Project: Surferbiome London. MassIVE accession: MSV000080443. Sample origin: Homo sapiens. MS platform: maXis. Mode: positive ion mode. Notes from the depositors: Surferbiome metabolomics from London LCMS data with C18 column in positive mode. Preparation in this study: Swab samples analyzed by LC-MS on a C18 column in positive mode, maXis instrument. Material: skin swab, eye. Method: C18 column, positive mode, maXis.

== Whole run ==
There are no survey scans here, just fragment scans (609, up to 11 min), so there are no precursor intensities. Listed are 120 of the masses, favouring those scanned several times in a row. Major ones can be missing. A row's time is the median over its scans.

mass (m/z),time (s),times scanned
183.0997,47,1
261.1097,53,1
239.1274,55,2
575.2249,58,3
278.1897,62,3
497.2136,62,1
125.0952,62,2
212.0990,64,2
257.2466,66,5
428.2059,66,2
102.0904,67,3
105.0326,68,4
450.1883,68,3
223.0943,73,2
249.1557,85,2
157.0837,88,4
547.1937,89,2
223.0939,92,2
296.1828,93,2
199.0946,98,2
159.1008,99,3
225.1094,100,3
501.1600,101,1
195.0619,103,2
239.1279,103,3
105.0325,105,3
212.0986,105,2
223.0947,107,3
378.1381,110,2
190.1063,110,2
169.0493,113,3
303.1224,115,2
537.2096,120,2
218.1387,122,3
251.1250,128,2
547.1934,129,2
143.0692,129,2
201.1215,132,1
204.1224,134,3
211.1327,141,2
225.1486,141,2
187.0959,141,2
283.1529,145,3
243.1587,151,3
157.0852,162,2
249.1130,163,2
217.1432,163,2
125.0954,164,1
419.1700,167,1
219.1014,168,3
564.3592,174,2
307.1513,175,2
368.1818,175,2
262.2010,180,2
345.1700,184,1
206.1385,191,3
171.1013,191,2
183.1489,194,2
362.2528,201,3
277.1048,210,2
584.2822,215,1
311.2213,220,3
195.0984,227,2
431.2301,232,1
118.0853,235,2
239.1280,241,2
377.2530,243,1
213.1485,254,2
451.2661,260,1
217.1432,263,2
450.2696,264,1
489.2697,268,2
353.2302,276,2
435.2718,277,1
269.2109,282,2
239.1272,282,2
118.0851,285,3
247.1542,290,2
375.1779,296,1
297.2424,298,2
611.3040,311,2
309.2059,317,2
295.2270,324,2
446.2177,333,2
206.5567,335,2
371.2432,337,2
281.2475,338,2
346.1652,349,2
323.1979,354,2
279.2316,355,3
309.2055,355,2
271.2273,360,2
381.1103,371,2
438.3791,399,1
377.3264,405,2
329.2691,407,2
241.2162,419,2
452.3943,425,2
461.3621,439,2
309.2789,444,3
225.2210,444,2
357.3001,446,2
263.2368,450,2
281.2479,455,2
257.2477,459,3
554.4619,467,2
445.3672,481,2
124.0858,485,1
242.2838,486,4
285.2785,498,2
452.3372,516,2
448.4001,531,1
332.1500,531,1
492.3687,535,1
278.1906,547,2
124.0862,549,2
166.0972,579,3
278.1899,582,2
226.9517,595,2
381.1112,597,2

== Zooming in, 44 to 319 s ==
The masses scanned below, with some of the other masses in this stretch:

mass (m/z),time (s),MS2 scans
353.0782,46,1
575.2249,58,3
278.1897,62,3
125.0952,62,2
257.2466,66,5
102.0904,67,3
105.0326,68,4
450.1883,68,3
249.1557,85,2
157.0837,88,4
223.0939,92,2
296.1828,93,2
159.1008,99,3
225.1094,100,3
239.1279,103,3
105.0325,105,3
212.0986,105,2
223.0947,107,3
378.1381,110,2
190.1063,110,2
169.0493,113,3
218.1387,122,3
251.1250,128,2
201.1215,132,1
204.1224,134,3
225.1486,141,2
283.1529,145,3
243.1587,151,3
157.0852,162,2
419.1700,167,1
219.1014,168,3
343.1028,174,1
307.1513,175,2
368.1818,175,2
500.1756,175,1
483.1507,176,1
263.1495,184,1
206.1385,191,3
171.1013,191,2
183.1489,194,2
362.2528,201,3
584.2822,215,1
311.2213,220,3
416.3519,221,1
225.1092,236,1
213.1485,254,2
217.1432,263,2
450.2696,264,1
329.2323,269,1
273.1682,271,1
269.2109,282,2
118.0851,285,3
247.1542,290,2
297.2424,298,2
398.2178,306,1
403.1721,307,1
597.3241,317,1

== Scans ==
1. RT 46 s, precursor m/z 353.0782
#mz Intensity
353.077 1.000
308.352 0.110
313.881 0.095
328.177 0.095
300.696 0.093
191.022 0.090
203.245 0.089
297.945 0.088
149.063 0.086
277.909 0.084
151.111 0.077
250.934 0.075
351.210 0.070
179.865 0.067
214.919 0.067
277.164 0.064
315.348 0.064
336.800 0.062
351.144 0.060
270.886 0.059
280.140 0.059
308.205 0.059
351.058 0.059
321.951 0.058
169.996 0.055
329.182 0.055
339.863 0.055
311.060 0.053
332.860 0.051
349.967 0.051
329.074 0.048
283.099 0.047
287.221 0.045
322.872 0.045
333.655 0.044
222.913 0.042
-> Best ion formula, uncertain: C18H18KO5+. Another ion of the same compound would help confirm this.

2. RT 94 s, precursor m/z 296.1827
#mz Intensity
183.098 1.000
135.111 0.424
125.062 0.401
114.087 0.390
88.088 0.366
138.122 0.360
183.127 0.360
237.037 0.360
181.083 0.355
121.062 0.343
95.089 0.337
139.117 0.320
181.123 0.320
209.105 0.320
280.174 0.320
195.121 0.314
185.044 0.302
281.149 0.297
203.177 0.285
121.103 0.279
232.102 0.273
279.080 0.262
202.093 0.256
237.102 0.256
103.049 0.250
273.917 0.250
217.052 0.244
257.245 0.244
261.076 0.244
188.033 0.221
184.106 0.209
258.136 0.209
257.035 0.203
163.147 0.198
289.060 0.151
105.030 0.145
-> Fragments with one fitting formula: 103.049 C3H7N2O2+, 88.088 C3H10N3+.

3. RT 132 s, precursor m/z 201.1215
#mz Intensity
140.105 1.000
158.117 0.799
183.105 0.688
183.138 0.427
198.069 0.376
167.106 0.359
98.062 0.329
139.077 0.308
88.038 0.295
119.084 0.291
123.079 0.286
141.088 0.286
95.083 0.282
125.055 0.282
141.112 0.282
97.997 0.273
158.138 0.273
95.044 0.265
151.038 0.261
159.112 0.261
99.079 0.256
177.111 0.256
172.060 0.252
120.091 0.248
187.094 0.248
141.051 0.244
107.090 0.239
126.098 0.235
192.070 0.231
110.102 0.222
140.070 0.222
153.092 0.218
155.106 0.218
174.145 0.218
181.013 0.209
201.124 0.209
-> Fragments with one fitting formula: 158.117 C8H16NO2+, 141.112 C6H13N4+, 140.070 C7H10NO2+.

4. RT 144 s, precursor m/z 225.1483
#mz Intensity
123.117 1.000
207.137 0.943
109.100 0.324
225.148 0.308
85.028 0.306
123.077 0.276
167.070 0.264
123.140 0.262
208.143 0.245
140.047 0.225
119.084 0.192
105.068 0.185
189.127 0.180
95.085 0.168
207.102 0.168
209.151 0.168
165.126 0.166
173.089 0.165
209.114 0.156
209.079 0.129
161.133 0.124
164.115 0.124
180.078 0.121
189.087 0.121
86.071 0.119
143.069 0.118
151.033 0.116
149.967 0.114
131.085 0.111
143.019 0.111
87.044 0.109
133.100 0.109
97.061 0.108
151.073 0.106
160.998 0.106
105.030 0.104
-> Composition C13H21O3+; not identified further.
Peak formulas, by exact mass:
- 225.148 precursor
- 207.137 C13H19O2+
- 189.127 C13H17O+
- 167.070 C9H11O3+
- 165.126 C11H17O+
- 143.069 C7H11O3+
- 140.047 C7H8O3+•
- 133.100 C10H13+
- 131.085 C10H11+
- 123.117 C9H15+
- 119.084 C9H11+
- 109.100 C8H13+
- 95.085 C7H11+
- 87.044 C4H7O2+
- 85.028 C4H5O2+

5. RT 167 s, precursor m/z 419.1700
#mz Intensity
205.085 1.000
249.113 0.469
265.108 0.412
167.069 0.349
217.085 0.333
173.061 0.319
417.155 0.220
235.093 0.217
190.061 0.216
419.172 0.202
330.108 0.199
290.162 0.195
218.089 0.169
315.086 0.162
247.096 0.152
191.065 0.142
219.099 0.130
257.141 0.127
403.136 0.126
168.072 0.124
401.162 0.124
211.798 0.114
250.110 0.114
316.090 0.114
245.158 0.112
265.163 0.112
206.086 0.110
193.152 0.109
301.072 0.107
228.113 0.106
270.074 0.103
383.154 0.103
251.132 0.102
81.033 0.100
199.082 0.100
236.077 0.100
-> [M+H]+ of C22H26O8; best candidate, uncertain: syringaresinol, COc1cc(C2OCC3C(c4cc(OC)c(O)c(OC)c4)OCC23)cc(OC)c1O.
Peak formulas, by exact mass:
- 419.172 precursor
- 403.136 C21H23O8+
- 330.108 C18H18O6+•
- 315.086 C17H15O6+
- 270.074 C12H14O7+•
- 265.108 C14H17O5+
- 249.113 C14H17O4+
- 247.096 C14H15O4+
- 228.113 C15H16O2+•
- 219.099 C13H15O3+
- 217.085 C13H13O3+
- 205.085 C12H13O3+
- 190.061 C11H10O3+•
- 167.069 C9H11O3+
- 81.033 C5H5O+
Possible structures for C22H26O8 [M+H]+ (probability):
- syringaresinol, COc1cc(C2OCC3C(c4cc(OC)c(O)c(OC)c4)OCC23)cc(OC)c1O: 0.62
- none of these: 0.38

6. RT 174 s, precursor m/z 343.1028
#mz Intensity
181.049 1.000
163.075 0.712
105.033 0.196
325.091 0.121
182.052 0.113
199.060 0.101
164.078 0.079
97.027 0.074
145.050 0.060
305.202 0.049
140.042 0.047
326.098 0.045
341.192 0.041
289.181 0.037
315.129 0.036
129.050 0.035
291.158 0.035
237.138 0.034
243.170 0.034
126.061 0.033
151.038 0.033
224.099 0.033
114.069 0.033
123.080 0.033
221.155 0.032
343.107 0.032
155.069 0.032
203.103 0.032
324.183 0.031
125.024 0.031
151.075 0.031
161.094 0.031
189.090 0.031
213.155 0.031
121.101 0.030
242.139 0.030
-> Composition C15H19O9+; not identified further.
Peak formulas, by exact mass:
- 325.091 C15H17O8+
- 199.060 C9H11O5+
- 181.049 C9H9O4+
- 163.075 C10H11O2+
- 105.033 C7H5O+

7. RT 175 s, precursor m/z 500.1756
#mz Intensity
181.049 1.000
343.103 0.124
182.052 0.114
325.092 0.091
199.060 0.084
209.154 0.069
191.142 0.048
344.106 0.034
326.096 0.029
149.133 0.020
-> C22H30NO12+; most likely C22H26O12 as [M+NH4]+. No structure assigned. Likely class: Tannins.
Peak formulas, by exact mass:
- 343.103 C15H19O9+
- 325.092 C15H17O8+
- 209.154 C13H21O2+
- 199.060 C9H11O5+
- 191.142 C13H19O+
- 181.049 C9H9O4+
Possible structures for C22H26O12 [M+NH4]+ (probability):
- 4-Hydroxy-2-methoxyphenol 1-O-(6-O-syringoyl)glucoside, COc1cc(O)ccc1OC1OC(COC(=O)c2cc(OC)c(O)c(OC)c2)C(O)C(O)C1O: 0.23
- COc1cc(OC2OC(COC(=O)c3cc(OC)c(O)c(OC)c3)C(O)C(O)C2O)ccc1O: 0.12
- none of these: 0.65

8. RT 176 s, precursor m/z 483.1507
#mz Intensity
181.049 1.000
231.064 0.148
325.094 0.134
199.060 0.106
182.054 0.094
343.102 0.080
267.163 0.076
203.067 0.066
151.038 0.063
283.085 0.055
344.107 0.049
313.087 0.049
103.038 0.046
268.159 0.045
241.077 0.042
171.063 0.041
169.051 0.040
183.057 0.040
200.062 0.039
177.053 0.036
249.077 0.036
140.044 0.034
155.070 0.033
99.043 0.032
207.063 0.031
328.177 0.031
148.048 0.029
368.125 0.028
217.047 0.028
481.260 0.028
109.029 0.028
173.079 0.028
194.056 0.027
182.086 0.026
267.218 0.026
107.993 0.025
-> Elutes with scan 7, and the two masses fit one molecule, C22H26O12, as [M+NH4]+ there and [M+H]+ here. Tentatively 4-Hydroxy-2-methoxyphenol 1-O-(6-O-syringoyl)glucoside, COc1cc(O)ccc1OC1OC(COC(=O)c2cc(OC)c(O)c(OC)c2)C(O)C(O)C1O or a related isomer (C22H26O12, [M+H]+). Likely class: Tannins.
Peak formulas, by exact mass:
- 343.102 C15H19O9+
- 231.064 C13H11O4+
- 199.060 C9H11O5+
- 181.049 C9H9O4+
- 151.038 C8H7O3+
- 103.038 C4H7O3+
Possible structures for C22H26O12 [M+H]+ (probability):
- 4-Hydroxy-2-methoxyphenol 1-O-(6-O-syringoyl)glucoside, COc1cc(O)ccc1OC1OC(COC(=O)c2cc(OC)c(O)c(OC)c2)C(O)C(O)C1O: 0.20
- COc1cc(OC2OC(COC(=O)c3cc(OC)c(O)c(OC)c3)C(O)C(O)C2O)ccc1O: 0.18
- none of these: 0.62

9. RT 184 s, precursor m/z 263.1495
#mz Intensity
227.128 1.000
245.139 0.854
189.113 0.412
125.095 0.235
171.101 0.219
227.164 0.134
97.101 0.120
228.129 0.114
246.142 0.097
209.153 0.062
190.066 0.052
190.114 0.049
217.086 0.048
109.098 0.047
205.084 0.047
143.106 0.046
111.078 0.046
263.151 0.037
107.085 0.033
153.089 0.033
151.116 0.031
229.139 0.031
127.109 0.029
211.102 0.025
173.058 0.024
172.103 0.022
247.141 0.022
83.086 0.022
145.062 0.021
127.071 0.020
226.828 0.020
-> Composition C12H23O6+; not identified further. Another ion of the same compound would help confirm this.
Peak formulas, by exact mass:
- 263.151 precursor
- 227.128 C12H19O4+
- 171.101 C9H15O3+
- 143.106 C8H15O2+
- 125.095 C8H13O+
- 97.101 C7H13+

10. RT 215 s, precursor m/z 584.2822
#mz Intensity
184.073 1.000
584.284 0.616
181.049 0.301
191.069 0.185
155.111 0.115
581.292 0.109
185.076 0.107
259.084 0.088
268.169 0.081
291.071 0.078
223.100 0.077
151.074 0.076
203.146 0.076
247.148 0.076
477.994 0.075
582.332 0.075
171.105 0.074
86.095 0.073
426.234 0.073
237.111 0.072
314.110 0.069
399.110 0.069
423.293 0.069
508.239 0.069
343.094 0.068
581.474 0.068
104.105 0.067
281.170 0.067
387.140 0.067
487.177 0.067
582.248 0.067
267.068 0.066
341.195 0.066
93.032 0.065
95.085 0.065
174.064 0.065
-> Fragments with one fitting formula: 95.085 C7H11+, 86.095 C5H12N+.

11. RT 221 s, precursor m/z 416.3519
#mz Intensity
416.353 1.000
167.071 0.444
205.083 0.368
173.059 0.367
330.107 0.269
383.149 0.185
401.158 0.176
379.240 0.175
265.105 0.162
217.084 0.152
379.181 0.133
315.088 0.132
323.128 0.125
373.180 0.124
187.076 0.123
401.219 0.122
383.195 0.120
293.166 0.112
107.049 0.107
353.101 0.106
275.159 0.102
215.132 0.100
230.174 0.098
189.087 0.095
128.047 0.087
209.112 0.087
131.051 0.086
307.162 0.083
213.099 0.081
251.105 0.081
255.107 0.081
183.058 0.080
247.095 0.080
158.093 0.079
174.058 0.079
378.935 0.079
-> Best ion formula, uncertain: C27H46NO2+. Much of the strong signal is not assigned to this ion.

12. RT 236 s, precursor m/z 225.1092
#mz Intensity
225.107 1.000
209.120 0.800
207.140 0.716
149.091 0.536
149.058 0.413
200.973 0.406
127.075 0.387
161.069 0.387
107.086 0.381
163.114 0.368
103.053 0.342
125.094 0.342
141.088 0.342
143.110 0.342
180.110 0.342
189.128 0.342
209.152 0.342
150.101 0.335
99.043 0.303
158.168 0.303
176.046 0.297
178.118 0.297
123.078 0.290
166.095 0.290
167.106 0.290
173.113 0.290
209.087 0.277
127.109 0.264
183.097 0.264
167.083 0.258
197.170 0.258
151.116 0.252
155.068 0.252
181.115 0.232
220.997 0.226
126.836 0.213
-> Precursor loses C2H2O to 183.097. Fragments with one fitting formula: 149.091 C5H13N2O3+, 127.075 C7H11O2+.

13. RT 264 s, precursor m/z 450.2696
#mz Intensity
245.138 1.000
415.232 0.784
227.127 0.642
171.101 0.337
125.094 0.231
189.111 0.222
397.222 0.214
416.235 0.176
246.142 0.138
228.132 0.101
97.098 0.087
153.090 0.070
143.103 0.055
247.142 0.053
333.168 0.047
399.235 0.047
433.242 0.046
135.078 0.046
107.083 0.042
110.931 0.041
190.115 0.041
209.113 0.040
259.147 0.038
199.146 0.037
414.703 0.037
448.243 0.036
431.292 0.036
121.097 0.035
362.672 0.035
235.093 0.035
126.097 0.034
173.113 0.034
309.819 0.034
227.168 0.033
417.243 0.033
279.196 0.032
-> Best ion formula, uncertain: C21H40NO9+.
Peak formulas, by exact mass:
- 433.242 C21H37O9+
- 415.232 C21H35O8+
- 397.222 C21H33O7+
- 333.168 C19H25O5+
- 245.138 C12H21O5+
- 227.127 C12H19O4+
- 189.111 C9H17O4+
- 171.101 C9H15O3+
- 153.090 C9H13O2+

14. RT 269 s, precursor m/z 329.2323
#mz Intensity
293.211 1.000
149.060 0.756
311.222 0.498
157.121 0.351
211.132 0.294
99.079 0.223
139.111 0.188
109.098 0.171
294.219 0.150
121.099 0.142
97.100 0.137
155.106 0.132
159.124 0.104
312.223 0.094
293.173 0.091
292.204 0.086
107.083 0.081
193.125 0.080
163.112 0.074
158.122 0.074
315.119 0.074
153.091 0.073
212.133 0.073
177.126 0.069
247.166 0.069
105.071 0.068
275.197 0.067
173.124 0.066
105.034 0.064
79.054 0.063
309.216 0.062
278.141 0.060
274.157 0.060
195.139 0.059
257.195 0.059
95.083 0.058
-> Composition C18H33O5+; not identified further.
Peak formulas, by exact mass:
- 294.219 C18H30O3+•
- 293.211 C18H29O3+
- 211.132 C12H19O3+
- 177.126 C12H17O+
- 163.112 C11H15O+
- 157.121 C9H17O2+
- 155.106 C9H15O2+
- 153.091 C9H13O2+
- 149.060 C9H9O2+
- 139.111 C9H15O+
- 105.034 C7H5O+
- 97.100 C7H13+
- 79.054 C6H7+

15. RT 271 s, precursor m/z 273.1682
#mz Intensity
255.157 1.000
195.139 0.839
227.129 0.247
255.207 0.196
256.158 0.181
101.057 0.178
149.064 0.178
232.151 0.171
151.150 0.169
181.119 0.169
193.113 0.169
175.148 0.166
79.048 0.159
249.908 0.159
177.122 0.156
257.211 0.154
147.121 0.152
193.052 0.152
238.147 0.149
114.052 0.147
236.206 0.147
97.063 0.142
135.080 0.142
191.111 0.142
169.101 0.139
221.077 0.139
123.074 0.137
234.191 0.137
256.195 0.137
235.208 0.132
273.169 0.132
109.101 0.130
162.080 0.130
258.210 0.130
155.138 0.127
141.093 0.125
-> Precursor loses H2O to 255.157. Fragments with one fitting formula: 169.101 C13H13+, 109.101 C8H13+.

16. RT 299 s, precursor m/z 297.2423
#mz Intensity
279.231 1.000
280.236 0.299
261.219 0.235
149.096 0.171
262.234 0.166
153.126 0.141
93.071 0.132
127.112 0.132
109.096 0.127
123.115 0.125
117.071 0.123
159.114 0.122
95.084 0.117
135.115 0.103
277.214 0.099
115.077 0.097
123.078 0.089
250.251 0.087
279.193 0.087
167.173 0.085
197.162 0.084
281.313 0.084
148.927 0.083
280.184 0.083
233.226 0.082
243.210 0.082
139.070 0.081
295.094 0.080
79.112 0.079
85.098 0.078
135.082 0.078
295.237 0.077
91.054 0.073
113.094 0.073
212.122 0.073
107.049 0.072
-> Composition C18H33O3+; not identified further.
Peak formulas, by exact mass:
- 279.231 C18H31O2+
- 261.219 C18H29O+
- 243.210 C18H27+
- 233.226 C17H29+
- 153.126 C10H17O+
- 149.096 C10H13O+
- 107.049 C7H7O+
- 91.054 C7H7+

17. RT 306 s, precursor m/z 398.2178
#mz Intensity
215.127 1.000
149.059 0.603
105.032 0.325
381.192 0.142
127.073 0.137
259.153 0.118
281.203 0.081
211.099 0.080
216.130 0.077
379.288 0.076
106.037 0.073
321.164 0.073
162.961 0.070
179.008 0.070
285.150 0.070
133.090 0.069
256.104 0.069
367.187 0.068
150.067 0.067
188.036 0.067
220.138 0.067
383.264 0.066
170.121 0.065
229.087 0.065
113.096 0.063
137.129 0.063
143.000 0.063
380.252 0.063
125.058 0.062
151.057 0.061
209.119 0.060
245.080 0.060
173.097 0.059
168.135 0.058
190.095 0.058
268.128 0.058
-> Best ion formula, uncertain: C20H32NO7+.
Peak formulas, by exact mass:
- 259.153 C13H23O5+
- 215.127 C11H19O4+
- 149.059 C9H9O2+
- 113.096 C7H13O+

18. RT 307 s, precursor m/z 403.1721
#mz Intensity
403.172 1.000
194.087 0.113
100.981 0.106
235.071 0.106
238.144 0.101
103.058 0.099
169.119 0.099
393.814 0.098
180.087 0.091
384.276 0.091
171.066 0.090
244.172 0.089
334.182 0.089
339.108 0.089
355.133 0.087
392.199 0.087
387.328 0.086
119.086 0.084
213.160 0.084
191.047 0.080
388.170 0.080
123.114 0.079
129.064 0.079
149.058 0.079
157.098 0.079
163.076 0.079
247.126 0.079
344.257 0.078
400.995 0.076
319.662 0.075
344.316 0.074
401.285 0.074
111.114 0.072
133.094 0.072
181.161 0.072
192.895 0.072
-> Best ion formula, uncertain: C20H28NaO7+. This scan alone may not settle the call.

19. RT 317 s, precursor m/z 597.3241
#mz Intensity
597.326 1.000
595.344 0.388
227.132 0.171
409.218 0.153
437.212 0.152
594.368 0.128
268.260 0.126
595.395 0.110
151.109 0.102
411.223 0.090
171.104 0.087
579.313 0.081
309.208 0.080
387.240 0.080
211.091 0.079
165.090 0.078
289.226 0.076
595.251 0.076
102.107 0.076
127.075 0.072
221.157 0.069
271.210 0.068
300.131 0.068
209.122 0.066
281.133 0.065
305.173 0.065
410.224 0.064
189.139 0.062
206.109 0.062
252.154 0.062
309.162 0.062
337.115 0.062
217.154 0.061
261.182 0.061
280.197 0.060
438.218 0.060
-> Best ion formula, uncertain: C29H50NaO11+. Another ion of the same compound would help confirm this.

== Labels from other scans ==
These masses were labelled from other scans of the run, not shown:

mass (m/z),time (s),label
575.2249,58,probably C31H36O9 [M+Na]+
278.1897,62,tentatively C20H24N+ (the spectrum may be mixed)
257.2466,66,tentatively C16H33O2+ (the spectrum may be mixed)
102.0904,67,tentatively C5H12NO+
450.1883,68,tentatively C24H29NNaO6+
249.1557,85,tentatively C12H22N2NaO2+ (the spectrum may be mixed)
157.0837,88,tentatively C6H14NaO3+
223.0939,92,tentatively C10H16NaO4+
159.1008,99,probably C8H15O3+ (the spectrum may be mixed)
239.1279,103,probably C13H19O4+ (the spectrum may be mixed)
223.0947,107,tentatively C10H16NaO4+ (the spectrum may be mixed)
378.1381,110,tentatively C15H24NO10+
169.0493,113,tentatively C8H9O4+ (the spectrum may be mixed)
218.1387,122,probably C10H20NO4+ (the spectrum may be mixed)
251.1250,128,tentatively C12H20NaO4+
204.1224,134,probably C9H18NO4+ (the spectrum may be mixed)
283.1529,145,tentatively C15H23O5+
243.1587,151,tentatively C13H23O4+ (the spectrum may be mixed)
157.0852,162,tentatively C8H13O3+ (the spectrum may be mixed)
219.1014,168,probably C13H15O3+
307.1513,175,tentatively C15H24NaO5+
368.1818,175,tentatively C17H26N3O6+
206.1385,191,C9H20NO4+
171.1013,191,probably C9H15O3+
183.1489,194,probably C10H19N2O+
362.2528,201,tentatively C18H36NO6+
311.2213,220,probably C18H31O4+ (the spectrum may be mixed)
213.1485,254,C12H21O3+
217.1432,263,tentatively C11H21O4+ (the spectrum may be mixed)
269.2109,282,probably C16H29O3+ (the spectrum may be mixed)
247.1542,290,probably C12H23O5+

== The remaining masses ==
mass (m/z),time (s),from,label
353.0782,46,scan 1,tentatively C18H18KO5+
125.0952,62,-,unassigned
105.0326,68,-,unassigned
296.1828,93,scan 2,unassigned
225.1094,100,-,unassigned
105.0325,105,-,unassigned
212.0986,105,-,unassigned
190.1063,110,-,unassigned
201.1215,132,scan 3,unassigned
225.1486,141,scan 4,C13H21O3+
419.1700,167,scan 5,"tentatively syringaresinol, C22H26O8 [M+H]+"
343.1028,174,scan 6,C15H19O9+
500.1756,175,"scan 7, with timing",probably [M+NH4]+ of the molecule that gives 483.1507 (C22H26O12)
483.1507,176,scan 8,"tentatively 4-Hydroxy-2-methoxyphenol 1-O-(6-O-syringoyl)glucoside or an isomer, C22H26O12 [M+H]+"
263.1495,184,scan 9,probably C12H23O6+
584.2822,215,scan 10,unassigned
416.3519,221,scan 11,tentatively C27H46NO2+ (the spectrum may be mixed)
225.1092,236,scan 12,unassigned
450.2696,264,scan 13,tentatively C21H40NO9+
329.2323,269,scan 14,C18H33O5+
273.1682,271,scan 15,unassigned
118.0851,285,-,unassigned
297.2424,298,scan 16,C18H33O3+
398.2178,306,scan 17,tentatively C20H32NO7+
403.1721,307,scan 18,tentatively C20H28NaO7+
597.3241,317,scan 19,tentatively C29H50NaO11+

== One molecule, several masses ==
- At 176 s, 2 masses probably come from one molecule, tentatively 4-Hydroxy-2-methoxyphenol 1-O-(6-O-syringoyl)glucoside or an isomer (C22H26O12): 483.1507 [M+H]+ and 500.1756 [M+NH4]+.